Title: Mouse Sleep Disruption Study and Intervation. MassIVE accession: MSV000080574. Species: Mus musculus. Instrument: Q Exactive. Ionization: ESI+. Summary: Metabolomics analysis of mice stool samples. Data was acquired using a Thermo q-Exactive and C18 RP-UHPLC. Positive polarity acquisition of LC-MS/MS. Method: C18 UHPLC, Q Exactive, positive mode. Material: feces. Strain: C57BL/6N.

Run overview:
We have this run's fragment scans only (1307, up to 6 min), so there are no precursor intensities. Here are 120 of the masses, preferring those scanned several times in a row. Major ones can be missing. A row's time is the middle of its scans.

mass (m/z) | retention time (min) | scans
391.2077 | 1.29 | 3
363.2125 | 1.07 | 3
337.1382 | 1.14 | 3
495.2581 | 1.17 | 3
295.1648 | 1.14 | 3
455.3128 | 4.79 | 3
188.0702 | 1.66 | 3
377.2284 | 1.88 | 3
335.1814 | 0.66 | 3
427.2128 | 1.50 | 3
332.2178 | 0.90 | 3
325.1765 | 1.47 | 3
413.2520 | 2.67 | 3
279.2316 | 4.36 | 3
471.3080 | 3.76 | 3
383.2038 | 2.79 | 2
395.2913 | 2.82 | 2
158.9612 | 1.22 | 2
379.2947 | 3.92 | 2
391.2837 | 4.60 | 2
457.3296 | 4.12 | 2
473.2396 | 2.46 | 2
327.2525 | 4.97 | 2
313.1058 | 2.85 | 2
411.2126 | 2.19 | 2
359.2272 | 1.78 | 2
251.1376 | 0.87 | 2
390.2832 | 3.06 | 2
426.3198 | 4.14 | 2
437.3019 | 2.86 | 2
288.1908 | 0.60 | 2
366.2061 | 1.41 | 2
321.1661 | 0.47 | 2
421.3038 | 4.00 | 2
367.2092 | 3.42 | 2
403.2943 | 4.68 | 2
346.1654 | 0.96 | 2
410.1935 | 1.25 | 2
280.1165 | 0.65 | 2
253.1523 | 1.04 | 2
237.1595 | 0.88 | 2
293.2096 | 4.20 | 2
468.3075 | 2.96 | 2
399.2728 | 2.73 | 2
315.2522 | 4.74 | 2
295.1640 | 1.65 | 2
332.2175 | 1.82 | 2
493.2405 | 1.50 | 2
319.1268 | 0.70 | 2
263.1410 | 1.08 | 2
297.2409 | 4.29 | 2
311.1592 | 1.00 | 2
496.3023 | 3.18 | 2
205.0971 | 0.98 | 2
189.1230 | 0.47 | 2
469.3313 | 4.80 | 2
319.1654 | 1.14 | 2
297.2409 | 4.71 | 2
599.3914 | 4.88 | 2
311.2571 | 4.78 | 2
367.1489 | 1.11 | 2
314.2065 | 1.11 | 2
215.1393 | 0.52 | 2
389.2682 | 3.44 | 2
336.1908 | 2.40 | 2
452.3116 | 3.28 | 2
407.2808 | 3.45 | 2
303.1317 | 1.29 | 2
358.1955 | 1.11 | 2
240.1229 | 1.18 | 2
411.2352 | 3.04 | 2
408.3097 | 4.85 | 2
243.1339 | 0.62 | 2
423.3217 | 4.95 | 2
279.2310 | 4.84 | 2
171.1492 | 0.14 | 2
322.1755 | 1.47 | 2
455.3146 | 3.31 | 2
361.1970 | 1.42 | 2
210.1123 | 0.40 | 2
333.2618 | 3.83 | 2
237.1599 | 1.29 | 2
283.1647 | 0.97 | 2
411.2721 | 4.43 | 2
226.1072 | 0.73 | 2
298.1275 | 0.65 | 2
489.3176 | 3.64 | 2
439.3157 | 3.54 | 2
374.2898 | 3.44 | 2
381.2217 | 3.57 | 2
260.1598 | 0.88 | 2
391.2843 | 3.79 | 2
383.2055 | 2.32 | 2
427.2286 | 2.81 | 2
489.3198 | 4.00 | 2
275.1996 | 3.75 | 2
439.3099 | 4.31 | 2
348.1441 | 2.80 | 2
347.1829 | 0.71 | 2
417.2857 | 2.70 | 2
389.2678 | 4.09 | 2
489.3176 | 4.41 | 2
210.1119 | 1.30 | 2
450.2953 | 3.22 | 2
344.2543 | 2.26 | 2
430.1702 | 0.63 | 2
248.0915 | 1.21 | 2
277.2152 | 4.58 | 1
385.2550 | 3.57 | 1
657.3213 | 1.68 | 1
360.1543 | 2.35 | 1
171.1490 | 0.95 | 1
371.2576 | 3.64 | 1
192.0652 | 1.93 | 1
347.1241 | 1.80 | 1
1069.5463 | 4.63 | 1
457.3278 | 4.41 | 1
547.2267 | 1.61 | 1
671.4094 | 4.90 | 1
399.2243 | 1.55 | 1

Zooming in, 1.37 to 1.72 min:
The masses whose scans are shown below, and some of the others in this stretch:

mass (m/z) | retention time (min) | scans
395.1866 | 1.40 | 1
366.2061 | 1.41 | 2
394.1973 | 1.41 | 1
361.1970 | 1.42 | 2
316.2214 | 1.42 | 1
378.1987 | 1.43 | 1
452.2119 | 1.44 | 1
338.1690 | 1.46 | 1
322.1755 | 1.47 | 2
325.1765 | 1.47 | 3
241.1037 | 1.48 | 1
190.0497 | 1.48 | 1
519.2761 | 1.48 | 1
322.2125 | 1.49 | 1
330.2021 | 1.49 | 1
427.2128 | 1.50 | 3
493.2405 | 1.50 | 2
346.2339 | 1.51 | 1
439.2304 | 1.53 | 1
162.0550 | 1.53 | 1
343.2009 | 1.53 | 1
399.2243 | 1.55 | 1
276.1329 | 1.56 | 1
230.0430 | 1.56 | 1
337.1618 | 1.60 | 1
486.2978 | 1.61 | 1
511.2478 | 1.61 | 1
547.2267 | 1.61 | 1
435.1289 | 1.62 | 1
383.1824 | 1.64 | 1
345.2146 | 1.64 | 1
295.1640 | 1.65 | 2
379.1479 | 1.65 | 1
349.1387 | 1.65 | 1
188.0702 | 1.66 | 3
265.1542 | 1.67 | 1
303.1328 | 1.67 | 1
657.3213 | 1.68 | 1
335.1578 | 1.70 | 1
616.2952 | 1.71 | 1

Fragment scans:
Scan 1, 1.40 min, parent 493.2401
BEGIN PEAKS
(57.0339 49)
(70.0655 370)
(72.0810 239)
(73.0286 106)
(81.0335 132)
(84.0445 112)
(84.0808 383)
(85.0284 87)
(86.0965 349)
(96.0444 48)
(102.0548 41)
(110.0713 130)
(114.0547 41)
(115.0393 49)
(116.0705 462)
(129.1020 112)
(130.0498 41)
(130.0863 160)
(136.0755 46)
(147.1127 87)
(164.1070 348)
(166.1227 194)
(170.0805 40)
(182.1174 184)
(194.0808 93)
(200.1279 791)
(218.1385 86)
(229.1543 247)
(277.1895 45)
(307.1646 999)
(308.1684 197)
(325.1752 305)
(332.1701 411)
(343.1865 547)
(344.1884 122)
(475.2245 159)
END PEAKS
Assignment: Small ions: 116.0705 C5H10NO2+, 86.0965 C5H12N+, 85.0284 C4H5O2+, 84.0808 C5H10N+, 84.0445 C4H6NO+, 73.0286 C3H5O2+, 72.0810 C4H10N+, 70.0655 C4H8N+. Commonly read as 86.0965 (leucine or isoleucine immonium), 84.0808 (lysine or pipecolate immonium), 70.0655 (proline immonium), though other structures fit. No formula scored well. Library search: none.

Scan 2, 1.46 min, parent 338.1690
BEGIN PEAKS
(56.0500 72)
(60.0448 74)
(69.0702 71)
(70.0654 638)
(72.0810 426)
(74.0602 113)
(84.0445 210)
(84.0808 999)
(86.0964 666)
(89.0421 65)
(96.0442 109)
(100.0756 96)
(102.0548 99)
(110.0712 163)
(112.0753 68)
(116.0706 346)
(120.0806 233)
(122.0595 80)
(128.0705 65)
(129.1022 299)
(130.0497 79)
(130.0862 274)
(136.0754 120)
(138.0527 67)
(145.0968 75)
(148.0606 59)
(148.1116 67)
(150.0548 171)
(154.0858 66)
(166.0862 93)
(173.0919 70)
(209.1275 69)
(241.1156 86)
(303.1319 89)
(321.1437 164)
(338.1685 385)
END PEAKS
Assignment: Ion formula probably C16H24N3O5+. This scan alone may not settle the call.
Peaks: 338.1685 C16H24N3O5+ (precursor); 321.1437 C16H21N2O5+ (NH3 lost); 303.1319 C16H19N2O4+ (H2O + NH3 lost); 209.1275 C11H17N2O2+; 173.0919 C7H13N2O3+; 166.0862 C9H12NO2+; 154.0858 C8H12NO2+; 150.0548 C8H8NO2+; 148.1116 C10H14N+; 148.0606 C5H10NO4+; 145.0968 C6H13N2O2+; 136.0754 C8H10NO+; 130.0497 C5H8NO3+; 129.1022 C6H13N2O+; 128.0705 C6H10NO2+; 122.0595 C7H8NO+; 116.0706 C5H10NO2+; 112.0753 C6H10NO+; 110.0712 C5H8N3+; 102.0548 C4H8NO2+; 100.0756 C5H10NO+; 96.0442 C5H6NO+; 86.0964 C5H12N+; 84.0808 C5H10N+; 84.0445 C4H6NO+; 74.0602 C3H8NO+; 72.0810 C4H10N+; 70.0654 C4H8N+; 69.0702 C5H9+; 60.0448 C2H6NO+; 56.0500 C3H6N+

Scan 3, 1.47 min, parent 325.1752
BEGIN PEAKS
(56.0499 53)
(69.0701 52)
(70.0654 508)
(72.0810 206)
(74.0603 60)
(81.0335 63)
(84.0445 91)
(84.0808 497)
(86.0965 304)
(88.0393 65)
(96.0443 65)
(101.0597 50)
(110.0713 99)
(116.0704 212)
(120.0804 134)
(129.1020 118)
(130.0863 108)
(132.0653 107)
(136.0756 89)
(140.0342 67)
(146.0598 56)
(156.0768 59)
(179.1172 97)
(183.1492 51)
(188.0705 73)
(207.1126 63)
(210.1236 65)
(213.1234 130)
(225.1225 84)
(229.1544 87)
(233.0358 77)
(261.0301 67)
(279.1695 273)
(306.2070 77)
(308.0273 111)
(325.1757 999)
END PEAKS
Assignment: Ion formula probably C16H25N2O5+. The call may need more than this one scan.
Peaks: 325.1757 C16H25N2O5+ (precursor); 279.1695 C15H23N2O3+ (CH2O2 lost); 229.1544 C11H21N2O3+ (C5H4O2 lost); 225.1225 C11H17N2O3+; 213.1234 C10H17N2O3+; 207.1126 C11H15N2O2+; 183.1492 C10H19N2O+; 179.1172 C10H15N2O+; 146.0598 C9H8NO+; 140.0342 C6H6NO3+; 136.0756 C8H10NO+; 132.0653 C5H10NO3+; 129.1020 C6H13N2O+; 116.0704 C5H10NO2+; 101.0597 C5H9O2+; 96.0443 C5H6NO+; 88.0393 C3H6NO2+; 86.0965 C5H12N+; 84.0808 C5H10N+; 84.0445 C4H6NO+; 81.0335 C5H5O+; 74.0603 C3H8NO+; 72.0810 C4H10N+; 70.0654 C4H8N+; 69.0701 C5H9+; 56.0499 C3H6N+

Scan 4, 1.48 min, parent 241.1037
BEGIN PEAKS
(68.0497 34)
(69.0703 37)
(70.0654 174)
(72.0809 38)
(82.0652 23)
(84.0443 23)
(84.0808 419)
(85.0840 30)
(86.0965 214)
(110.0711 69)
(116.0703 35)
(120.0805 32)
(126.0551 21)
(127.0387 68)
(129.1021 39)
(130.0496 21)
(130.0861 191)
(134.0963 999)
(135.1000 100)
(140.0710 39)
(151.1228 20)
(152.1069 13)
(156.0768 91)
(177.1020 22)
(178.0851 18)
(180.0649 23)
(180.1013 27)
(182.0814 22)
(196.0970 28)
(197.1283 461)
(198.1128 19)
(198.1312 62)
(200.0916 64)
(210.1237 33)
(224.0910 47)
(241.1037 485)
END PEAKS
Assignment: No formula scored well. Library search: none.

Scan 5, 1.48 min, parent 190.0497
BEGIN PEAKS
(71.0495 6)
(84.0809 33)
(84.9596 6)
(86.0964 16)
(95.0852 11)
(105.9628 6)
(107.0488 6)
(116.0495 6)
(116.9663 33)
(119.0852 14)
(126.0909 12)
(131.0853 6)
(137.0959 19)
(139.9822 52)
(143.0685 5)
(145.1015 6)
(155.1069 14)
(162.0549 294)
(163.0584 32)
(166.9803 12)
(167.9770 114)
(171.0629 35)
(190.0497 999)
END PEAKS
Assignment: Tentatively Kynurenic acid, O=C(O)c1cc(=O)c2ccccc2[nH]1 (C10H7NO3, [M+H]+).

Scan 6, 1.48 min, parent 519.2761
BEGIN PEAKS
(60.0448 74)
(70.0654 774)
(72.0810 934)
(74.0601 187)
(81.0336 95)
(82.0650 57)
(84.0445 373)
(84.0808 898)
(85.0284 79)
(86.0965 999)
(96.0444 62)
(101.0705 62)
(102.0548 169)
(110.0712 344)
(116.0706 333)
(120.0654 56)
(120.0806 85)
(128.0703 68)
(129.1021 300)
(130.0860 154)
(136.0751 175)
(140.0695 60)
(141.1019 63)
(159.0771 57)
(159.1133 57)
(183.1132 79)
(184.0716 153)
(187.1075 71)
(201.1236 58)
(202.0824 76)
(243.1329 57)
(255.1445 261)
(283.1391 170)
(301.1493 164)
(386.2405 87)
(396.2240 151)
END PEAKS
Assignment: Ion formula probably C21H39N6O9+. Another ion of the same compound would help confirm this.
Peaks: 243.1329 C11H19N2O4+; 202.0824 C7H12N3O4+; 201.1236 C9H17N2O3+; 187.1075 C8H15N2O3+; 184.0716 C7H10N3O3+; 183.1132 C9H15N2O2+; 159.1133 C7H15N2O2+; 159.0771 C6H11N2O3+; 141.1019 C7H13N2O+; 140.0695 C7H10NO2+; 136.0751 C8H10NO+; 129.1021 C6H13N2O+; 128.0703 C6H10NO2+; 116.0706 C5H10NO2+; 110.0712 C5H8N3+; 102.0548 C4H8NO2+; 101.0705 C4H9N2O+; 96.0444 C5H6NO+; 86.0965 C5H12N+; 85.0284 C4H5O2+; 84.0808 C5H10N+; 84.0445 C4H6NO+; 82.0650 C5H8N+; 81.0336 C5H5O+; 74.0601 C3H8NO+; 72.0810 C4H10N+; 70.0654 C4H8N+; 60.0448 C2H6NO+

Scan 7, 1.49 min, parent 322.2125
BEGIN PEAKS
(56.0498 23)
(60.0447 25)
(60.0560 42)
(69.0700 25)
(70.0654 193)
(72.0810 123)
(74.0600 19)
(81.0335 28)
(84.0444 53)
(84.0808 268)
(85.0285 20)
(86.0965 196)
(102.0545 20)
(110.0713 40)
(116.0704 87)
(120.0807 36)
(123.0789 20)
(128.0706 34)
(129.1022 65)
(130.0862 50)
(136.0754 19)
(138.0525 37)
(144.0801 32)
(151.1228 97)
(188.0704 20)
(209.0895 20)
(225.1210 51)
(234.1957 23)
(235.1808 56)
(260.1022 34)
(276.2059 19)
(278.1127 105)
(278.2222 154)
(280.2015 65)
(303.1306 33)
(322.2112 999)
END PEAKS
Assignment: Ion C17H28N3O3+, likely [M+H]+ of C17H27N3O3; structure open.
Peaks: 322.2112 C17H28N3O3+ (precursor); 280.2015 C15H26N3O2+ (C2H2O lost); 278.2222 C16H28N3O+ (CO2 lost); 276.2059 C16H26N3O+ (CH2O2 lost); 235.1808 C14H23N2O+ (C3H5NO2 lost); 234.1957 C14H24N3+ (C3H4O3 lost); 151.1228 C9H15N2+; 144.0801 C10H10N+; 136.0754 C8H10NO+; 129.1022 C6H13N2O+; 128.0706 C6H10NO2+; 116.0704 C5H10NO2+; 110.0713 C5H8N3+; 102.0545 C4H8NO2+; 86.0965 C5H12N+; 85.0285 C4H5O2+; 84.0808 C5H10N+; 84.0444 C4H6NO+; 81.0335 C5H5O+; 74.0600 C3H8NO+; 72.0810 C4H10N+; 70.0654 C4H8N+; 69.0700 C5H9+; 60.0447 C2H6NO+; 56.0498 C3H6N+

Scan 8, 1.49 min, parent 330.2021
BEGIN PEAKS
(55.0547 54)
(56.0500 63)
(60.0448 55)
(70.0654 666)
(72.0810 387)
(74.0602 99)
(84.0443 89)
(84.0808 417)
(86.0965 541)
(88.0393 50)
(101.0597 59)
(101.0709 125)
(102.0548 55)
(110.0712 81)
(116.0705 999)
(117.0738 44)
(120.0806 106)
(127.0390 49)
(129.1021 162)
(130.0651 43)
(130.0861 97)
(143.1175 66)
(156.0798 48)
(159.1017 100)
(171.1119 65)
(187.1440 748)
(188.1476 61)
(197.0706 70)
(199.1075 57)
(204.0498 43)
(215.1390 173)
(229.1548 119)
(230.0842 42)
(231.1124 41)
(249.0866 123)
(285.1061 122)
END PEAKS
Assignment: Ion C15H28N3O5+, likely [M+H]+ of C15H27N3O5; structure open. Likely class: Carboxylic acids and derivatives.
Structure candidates for C15H27N3O5 [M+H]+, most likely first: Thr-Ile-Pro, CCC(C)C(NC(=O)C(N)C(C)O)C(=O)N1CCCC1C(=O)O 0.18; Thr-Pro-Ile, CCC(C)C(NC(=O)C1CCCN1C(=O)C(N)C(C)O)C(=O)O 0.04; other 0.78
Peaks: 231.1124 C13H15N2O2+; 229.1548 C11H21N2O3+; 215.1390 C10H19N2O3+; 199.1075 C9H15N2O3+; 187.1440 C9H19N2O2+; 171.1119 C8H15N2O2+; 159.1017 C8H15O3+; 156.0798 C11H10N+; 143.1175 C7H15N2O+; 130.0651 C9H8N+; 129.1021 C6H13N2O+; 127.0390 C6H7O3+; 116.0705 C5H10NO2+; 110.0712 C5H8N3+; 102.0548 C4H8NO2+; 101.0709 C4H9N2O+; 101.0597 C5H9O2+; 88.0393 C3H6NO2+; 86.0965 C5H12N+; 84.0808 C5H10N+; 84.0443 C4H6NO+; 74.0602 C3H8NO+; 72.0810 C4H10N+; 70.0654 C4H8N+; 60.0448 C2H6NO+; 56.0500 C3H6N+; 55.0547 C4H7+

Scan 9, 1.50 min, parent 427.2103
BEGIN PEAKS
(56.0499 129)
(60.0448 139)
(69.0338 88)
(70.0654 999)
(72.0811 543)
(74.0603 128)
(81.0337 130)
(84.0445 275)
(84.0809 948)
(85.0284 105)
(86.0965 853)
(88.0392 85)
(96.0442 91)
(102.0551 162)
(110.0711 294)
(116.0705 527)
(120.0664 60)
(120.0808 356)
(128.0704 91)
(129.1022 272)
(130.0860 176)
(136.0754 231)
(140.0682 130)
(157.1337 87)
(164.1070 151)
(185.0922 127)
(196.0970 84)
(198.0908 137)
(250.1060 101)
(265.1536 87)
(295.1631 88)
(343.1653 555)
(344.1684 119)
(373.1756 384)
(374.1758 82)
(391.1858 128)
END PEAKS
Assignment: Ion formula probably C20H31N2O8+. This scan alone may not settle the call.
Peaks: 391.1858 C20H27N2O6+ (2 H2O lost); 373.1756 C20H25N2O5+ (3 H2O lost); 343.1653 C19H23N2O4+; 295.1631 C15H23N2O4+; 265.1536 C14H21N2O3+; 250.1060 C13H16NO4+; 198.0908 C13H12NO+; 196.0970 C10H14NO3+; 185.0922 C8H13N2O3+; 164.1070 C10H14NO+; 157.1337 C8H17N2O+; 136.0754 C8H10NO+; 129.1022 C6H13N2O+; 128.0704 C6H10NO2+; 116.0705 C5H10NO2+; 102.0551 C4H8NO2+; 96.0442 C5H6NO+; 88.0392 C3H6NO2+; 86.0965 C5H12N+; 85.0284 C4H5O2+; 84.0809 C5H10N+; 84.0445 C4H6NO+; 81.0337 C5H5O+; 74.0603 C3H8NO+; 72.0811 C4H10N+; 70.0654 C4H8N+; 69.0338 C4H5O+; 60.0448 C2H6NO+; 56.0499 C3H6N+

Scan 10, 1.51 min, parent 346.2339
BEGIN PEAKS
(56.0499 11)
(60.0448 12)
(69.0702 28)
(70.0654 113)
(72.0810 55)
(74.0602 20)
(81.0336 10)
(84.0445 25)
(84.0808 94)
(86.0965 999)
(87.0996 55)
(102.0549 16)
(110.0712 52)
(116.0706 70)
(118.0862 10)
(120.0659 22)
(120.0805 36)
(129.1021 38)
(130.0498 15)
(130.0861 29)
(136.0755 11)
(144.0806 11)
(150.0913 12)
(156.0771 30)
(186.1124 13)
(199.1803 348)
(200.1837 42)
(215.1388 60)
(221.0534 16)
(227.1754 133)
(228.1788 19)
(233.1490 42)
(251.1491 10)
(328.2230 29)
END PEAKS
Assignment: [M+H]+ of C16H31N3O5; a weak lead is Leu-Leu-Thr, CC(C)CC(N)C(=O)NC(CC(C)C)C(=O)NC(C(=O)O)C(C)O or something close to it.
Peaks: 233.1490 C10H21N2O4+; 227.1754 C12H23N2O2+; 215.1388 C10H19N2O3+; 199.1803 C11H23N2O+; 116.0706 C5H10NO2+; 110.0712 C5H8N3+; 86.0965 C5H12N+; 84.0808 C5H10N+; 72.0810 C4H10N+; 70.0654 C4H8N+

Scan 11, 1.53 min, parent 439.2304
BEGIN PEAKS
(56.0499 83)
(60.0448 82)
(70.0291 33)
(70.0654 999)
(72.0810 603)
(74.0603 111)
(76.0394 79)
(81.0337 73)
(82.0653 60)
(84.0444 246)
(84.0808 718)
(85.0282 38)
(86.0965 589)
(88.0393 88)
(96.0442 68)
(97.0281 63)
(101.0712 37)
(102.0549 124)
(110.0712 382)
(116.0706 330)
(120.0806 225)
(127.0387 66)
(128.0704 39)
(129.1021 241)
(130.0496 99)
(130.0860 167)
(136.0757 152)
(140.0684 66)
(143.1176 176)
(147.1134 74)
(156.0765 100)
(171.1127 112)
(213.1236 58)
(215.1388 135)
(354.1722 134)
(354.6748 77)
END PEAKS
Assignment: Small ions: 130.0496 C5H8NO3+, 116.0706 C5H10NO2+, 102.0549 C4H8NO2+, 88.0393 C3H6NO2+, 86.0965 C5H12N+, 84.0808 C5H10N+, 84.0444 C4H6NO+, 82.0653 C5H8N+, 76.0394 C2H6NO2+, 74.0603 C3H8NO+, 72.0810 C4H10N+, 70.0654 C4H8N+, 60.0448 C2H6NO+, 56.0499 C3H6N+. Commonly read as 86.0965 (leucine or isoleucine immonium), 84.0808 (lysine or pipecolate immonium), 84.0444 (glutamate or glutamine fragment), though other structures fit. No formula scored well. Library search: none.

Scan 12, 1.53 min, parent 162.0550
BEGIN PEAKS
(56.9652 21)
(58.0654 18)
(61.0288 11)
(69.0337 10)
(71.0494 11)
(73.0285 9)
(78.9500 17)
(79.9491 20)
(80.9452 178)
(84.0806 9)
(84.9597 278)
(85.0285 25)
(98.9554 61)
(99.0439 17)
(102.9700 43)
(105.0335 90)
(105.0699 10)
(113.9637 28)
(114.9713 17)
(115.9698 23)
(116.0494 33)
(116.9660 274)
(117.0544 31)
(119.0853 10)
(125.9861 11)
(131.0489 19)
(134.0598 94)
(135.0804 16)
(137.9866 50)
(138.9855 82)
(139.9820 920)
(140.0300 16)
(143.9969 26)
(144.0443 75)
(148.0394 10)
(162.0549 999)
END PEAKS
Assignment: Ion formula probably C9H8NO2+. Possibly formed in the source. Much of the strong signal is not assigned to this ion.

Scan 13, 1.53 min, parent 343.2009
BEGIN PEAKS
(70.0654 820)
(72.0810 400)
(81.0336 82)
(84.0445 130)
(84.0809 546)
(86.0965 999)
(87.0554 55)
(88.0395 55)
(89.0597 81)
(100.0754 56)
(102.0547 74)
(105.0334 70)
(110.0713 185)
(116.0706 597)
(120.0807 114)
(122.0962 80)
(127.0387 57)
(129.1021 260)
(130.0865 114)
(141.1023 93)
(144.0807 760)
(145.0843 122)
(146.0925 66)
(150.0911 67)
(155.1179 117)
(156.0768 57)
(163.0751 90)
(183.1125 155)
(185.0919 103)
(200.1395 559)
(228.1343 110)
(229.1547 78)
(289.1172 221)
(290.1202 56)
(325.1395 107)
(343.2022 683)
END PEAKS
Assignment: Candidate ion formulas, none certain: C20H27N2O3+, score 0.61. The first would be C20H26N2O3 as [M+H]+. Assuming C20H27N2O3+: fragments: 229.1547 C11H21N2O3+, 185.0919 C8H13N2O3+, 183.1125 C9H15N2O2+, 163.0751 C10H11O2+, 155.1179 C8H15N2O+, 150.0911 C9H12NO+, 144.0807 C10H10N+, 141.1023 C7H13N2O+, 129.1021 C6H13N2O+, 127.0387 C6H7O3+, 122.0962 C8H12N+, 116.0706 C5H10NO2+, 105.0334 C7H5O+, 102.0547 C4H8NO2+, 100.0754 C5H10NO+, 88.0395 C3H6NO2+, 87.0554 C3H7N2O+, 86.0965 C5H12N+, 84.0809 C5H10N+, 84.0445 C4H6NO+, 81.0336 C5H5O+, 72.0810 C4H10N+, 70.0654 C4H8N+. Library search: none.

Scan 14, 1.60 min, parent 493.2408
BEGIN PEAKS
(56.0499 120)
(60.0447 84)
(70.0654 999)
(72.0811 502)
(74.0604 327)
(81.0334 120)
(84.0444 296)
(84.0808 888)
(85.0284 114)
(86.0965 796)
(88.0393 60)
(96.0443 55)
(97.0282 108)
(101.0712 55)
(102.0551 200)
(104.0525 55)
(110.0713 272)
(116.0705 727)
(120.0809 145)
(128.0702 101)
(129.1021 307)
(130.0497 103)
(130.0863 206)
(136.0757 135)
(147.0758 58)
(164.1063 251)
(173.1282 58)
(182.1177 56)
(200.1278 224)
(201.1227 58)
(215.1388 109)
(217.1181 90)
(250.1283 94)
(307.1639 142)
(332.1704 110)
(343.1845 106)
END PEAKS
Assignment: Ion formula probably C20H34N6NaO7+. This scan alone may not settle the call.
Peaks: 201.1227 C9H17N2O3+; 200.1278 C10H18NO3+; 182.1177 C10H16NO2+; 173.1282 C8H17N2O2+; 164.1063 C10H14NO+; 147.0758 C5H11N2O3+; 136.0757 C8H10NO+; 130.0497 C5H8NO3+; 129.1021 C6H13N2O+; 128.0702 C6H10NO2+; 116.0705 C5H10NO2+; 110.0713 C5H8N3+; 102.0551 C4H8NO2+; 101.0712 C4H9N2O+; 97.0282 C5H5O2+; 96.0443 C5H6NO+; 88.0393 C3H6NO2+; 86.0965 C5H12N+; 85.0284 C4H5O2+; 84.0808 C5H10N+; 84.0444 C4H6NO+; 81.0334 C5H5O+; 74.0604 C3H8NO+; 72.0811 C4H10N+; 70.0654 C4H8N+; 60.0447 C2H6NO+; 56.0499 C3H6N+

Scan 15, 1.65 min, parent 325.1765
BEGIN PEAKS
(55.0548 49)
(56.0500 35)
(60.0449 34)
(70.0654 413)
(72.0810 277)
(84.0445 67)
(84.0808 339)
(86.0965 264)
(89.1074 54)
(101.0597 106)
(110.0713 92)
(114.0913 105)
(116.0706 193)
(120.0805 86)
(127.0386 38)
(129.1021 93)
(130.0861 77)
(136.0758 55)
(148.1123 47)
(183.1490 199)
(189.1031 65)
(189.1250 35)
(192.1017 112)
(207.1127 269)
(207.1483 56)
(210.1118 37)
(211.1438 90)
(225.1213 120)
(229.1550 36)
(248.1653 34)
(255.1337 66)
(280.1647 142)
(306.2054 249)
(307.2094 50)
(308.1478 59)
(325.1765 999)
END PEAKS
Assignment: Ion formula probably C16H25N2O5+. This scan alone may not settle the call.
Peaks: 325.1765 C16H25N2O5+ (precursor); 308.1478 C16H22NO5+ (NH3 lost); 255.1337 C12H19N2O4+ (C4H6O lost); 248.1653 C15H22NO2+ (CH3NO3 lost); 229.1550 C11H21N2O3+ (C5H4O2 lost); 211.1438 C11H19N2O2+; 210.1118 C11H16NO3+; 207.1483 C12H19N2O+; 207.1127 C11H15N2O2+; 192.1017 C11H14NO2+; 189.1031 C11H13N2O+; 183.1490 C10H19N2O+; 148.1123 C10H14N+; 136.0758 C8H10NO+; 129.1021 C6H13N2O+; 127.0386 C6H7O3+; 116.0706 C5H10NO2+; 114.0913 C6H12NO+; 101.0597 C5H9O2+; 89.1074 C4H13N2+; 86.0965 C5H12N+; 84.0808 C5H10N+; 84.0445 C4H6NO+; 72.0810 C4H10N+; 70.0654 C4H8N+; 60.0449 C2H6NO+; 56.0500 C3H6N+; 55.0548 C4H7+

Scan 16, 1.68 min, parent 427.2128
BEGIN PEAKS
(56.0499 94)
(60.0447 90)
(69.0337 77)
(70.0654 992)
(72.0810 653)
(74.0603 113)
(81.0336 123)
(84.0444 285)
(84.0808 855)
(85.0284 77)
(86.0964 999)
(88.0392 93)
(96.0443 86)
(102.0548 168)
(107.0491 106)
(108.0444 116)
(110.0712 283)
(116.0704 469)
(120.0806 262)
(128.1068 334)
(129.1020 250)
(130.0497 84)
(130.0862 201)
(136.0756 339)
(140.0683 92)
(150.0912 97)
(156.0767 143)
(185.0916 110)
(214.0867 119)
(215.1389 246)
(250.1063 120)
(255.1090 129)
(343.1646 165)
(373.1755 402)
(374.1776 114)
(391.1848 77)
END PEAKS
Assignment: Ion formula probably C17H32N4NaO7+. Another ion of the same compound would help confirm this.
Peaks: 255.1090 C10H15N4O4+; 250.1063 C11H17NNaO4+; 214.0867 C13H12NO2+; 185.0916 C8H13N2O3+; 156.0767 C6H10N3O2+; 150.0912 C9H12NO+; 140.0683 C5H11NNaO2+; 136.0756 C8H10NO+; 130.0497 C5H8NO3+; 129.1020 C6H13N2O+; 128.1068 C7H14NO+; 116.0704 C5H10NO2+; 110.0712 C5H8N3+; 108.0444 C6H6NO+; 107.0491 C7H7O+; 102.0548 C4H8NO2+; 96.0443 C5H6NO+; 88.0392 C3H6NO2+; 86.0964 C5H12N+; 85.0284 C4H5O2+; 84.0808 C5H10N+; 84.0444 C4H6NO+; 81.0336 C5H5O+; 74.0603 C3H8NO+; 72.0810 C4H10N+; 70.0654 C4H8N+; 69.0337 C4H5O+; 60.0447 C2H6NO+; 56.0499 C3H6N+

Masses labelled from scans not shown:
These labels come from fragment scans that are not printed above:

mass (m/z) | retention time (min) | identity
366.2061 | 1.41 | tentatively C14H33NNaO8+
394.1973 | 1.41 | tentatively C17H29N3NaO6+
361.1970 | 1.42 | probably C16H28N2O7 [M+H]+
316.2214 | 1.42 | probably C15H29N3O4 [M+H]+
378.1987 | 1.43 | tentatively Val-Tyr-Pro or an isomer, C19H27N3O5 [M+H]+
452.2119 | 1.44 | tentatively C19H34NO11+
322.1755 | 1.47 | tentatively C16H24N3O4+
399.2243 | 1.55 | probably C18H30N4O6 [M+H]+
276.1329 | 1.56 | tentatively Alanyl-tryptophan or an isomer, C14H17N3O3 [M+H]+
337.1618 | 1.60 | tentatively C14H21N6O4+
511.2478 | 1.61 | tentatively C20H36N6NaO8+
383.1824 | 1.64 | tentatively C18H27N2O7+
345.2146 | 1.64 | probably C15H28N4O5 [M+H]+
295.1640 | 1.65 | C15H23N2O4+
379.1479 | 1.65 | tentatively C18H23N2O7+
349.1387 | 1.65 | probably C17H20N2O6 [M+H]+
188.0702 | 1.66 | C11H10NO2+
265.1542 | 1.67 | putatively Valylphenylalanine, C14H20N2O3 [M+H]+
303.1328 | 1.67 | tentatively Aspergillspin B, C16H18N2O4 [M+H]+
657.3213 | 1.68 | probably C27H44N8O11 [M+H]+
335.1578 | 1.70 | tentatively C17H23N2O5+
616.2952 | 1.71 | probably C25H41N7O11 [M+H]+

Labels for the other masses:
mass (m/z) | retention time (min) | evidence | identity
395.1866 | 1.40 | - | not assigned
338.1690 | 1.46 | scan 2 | tentatively C16H24N3O5+
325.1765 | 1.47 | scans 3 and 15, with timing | probably [M+H-2H2O]+ of the molecule that gives 361.1970 (C16H28N2O7)
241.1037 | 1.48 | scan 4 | not assigned
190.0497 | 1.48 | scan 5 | tentatively Kynurenic acid, C10H7NO3 [M+H]+
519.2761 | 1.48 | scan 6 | tentatively C21H39N6O9+
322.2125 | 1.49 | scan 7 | probably C17H27N3O3 [M+H]+
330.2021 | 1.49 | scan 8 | probably C15H27N3O5 [M+H]+
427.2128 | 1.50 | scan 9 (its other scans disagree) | tentatively C20H31N2O8+
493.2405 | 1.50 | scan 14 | tentatively C20H34N6NaO7+
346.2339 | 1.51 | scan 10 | tentatively Leu-Leu-Thr or an isomer, C16H31N3O5 [M+H]+
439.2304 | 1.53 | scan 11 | not assigned
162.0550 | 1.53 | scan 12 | tentatively C9H8NO2+ (the spectrum may be mixed)
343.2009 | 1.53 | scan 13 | not assigned
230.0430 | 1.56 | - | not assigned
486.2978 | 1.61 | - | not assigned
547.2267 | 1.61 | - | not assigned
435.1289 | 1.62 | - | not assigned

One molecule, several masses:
- At 1.42 min, 2 masses probably come from one molecule, C16H28N2O7: 361.1970 [M+H]+ and 325.1765 [M+H-2H2O]+.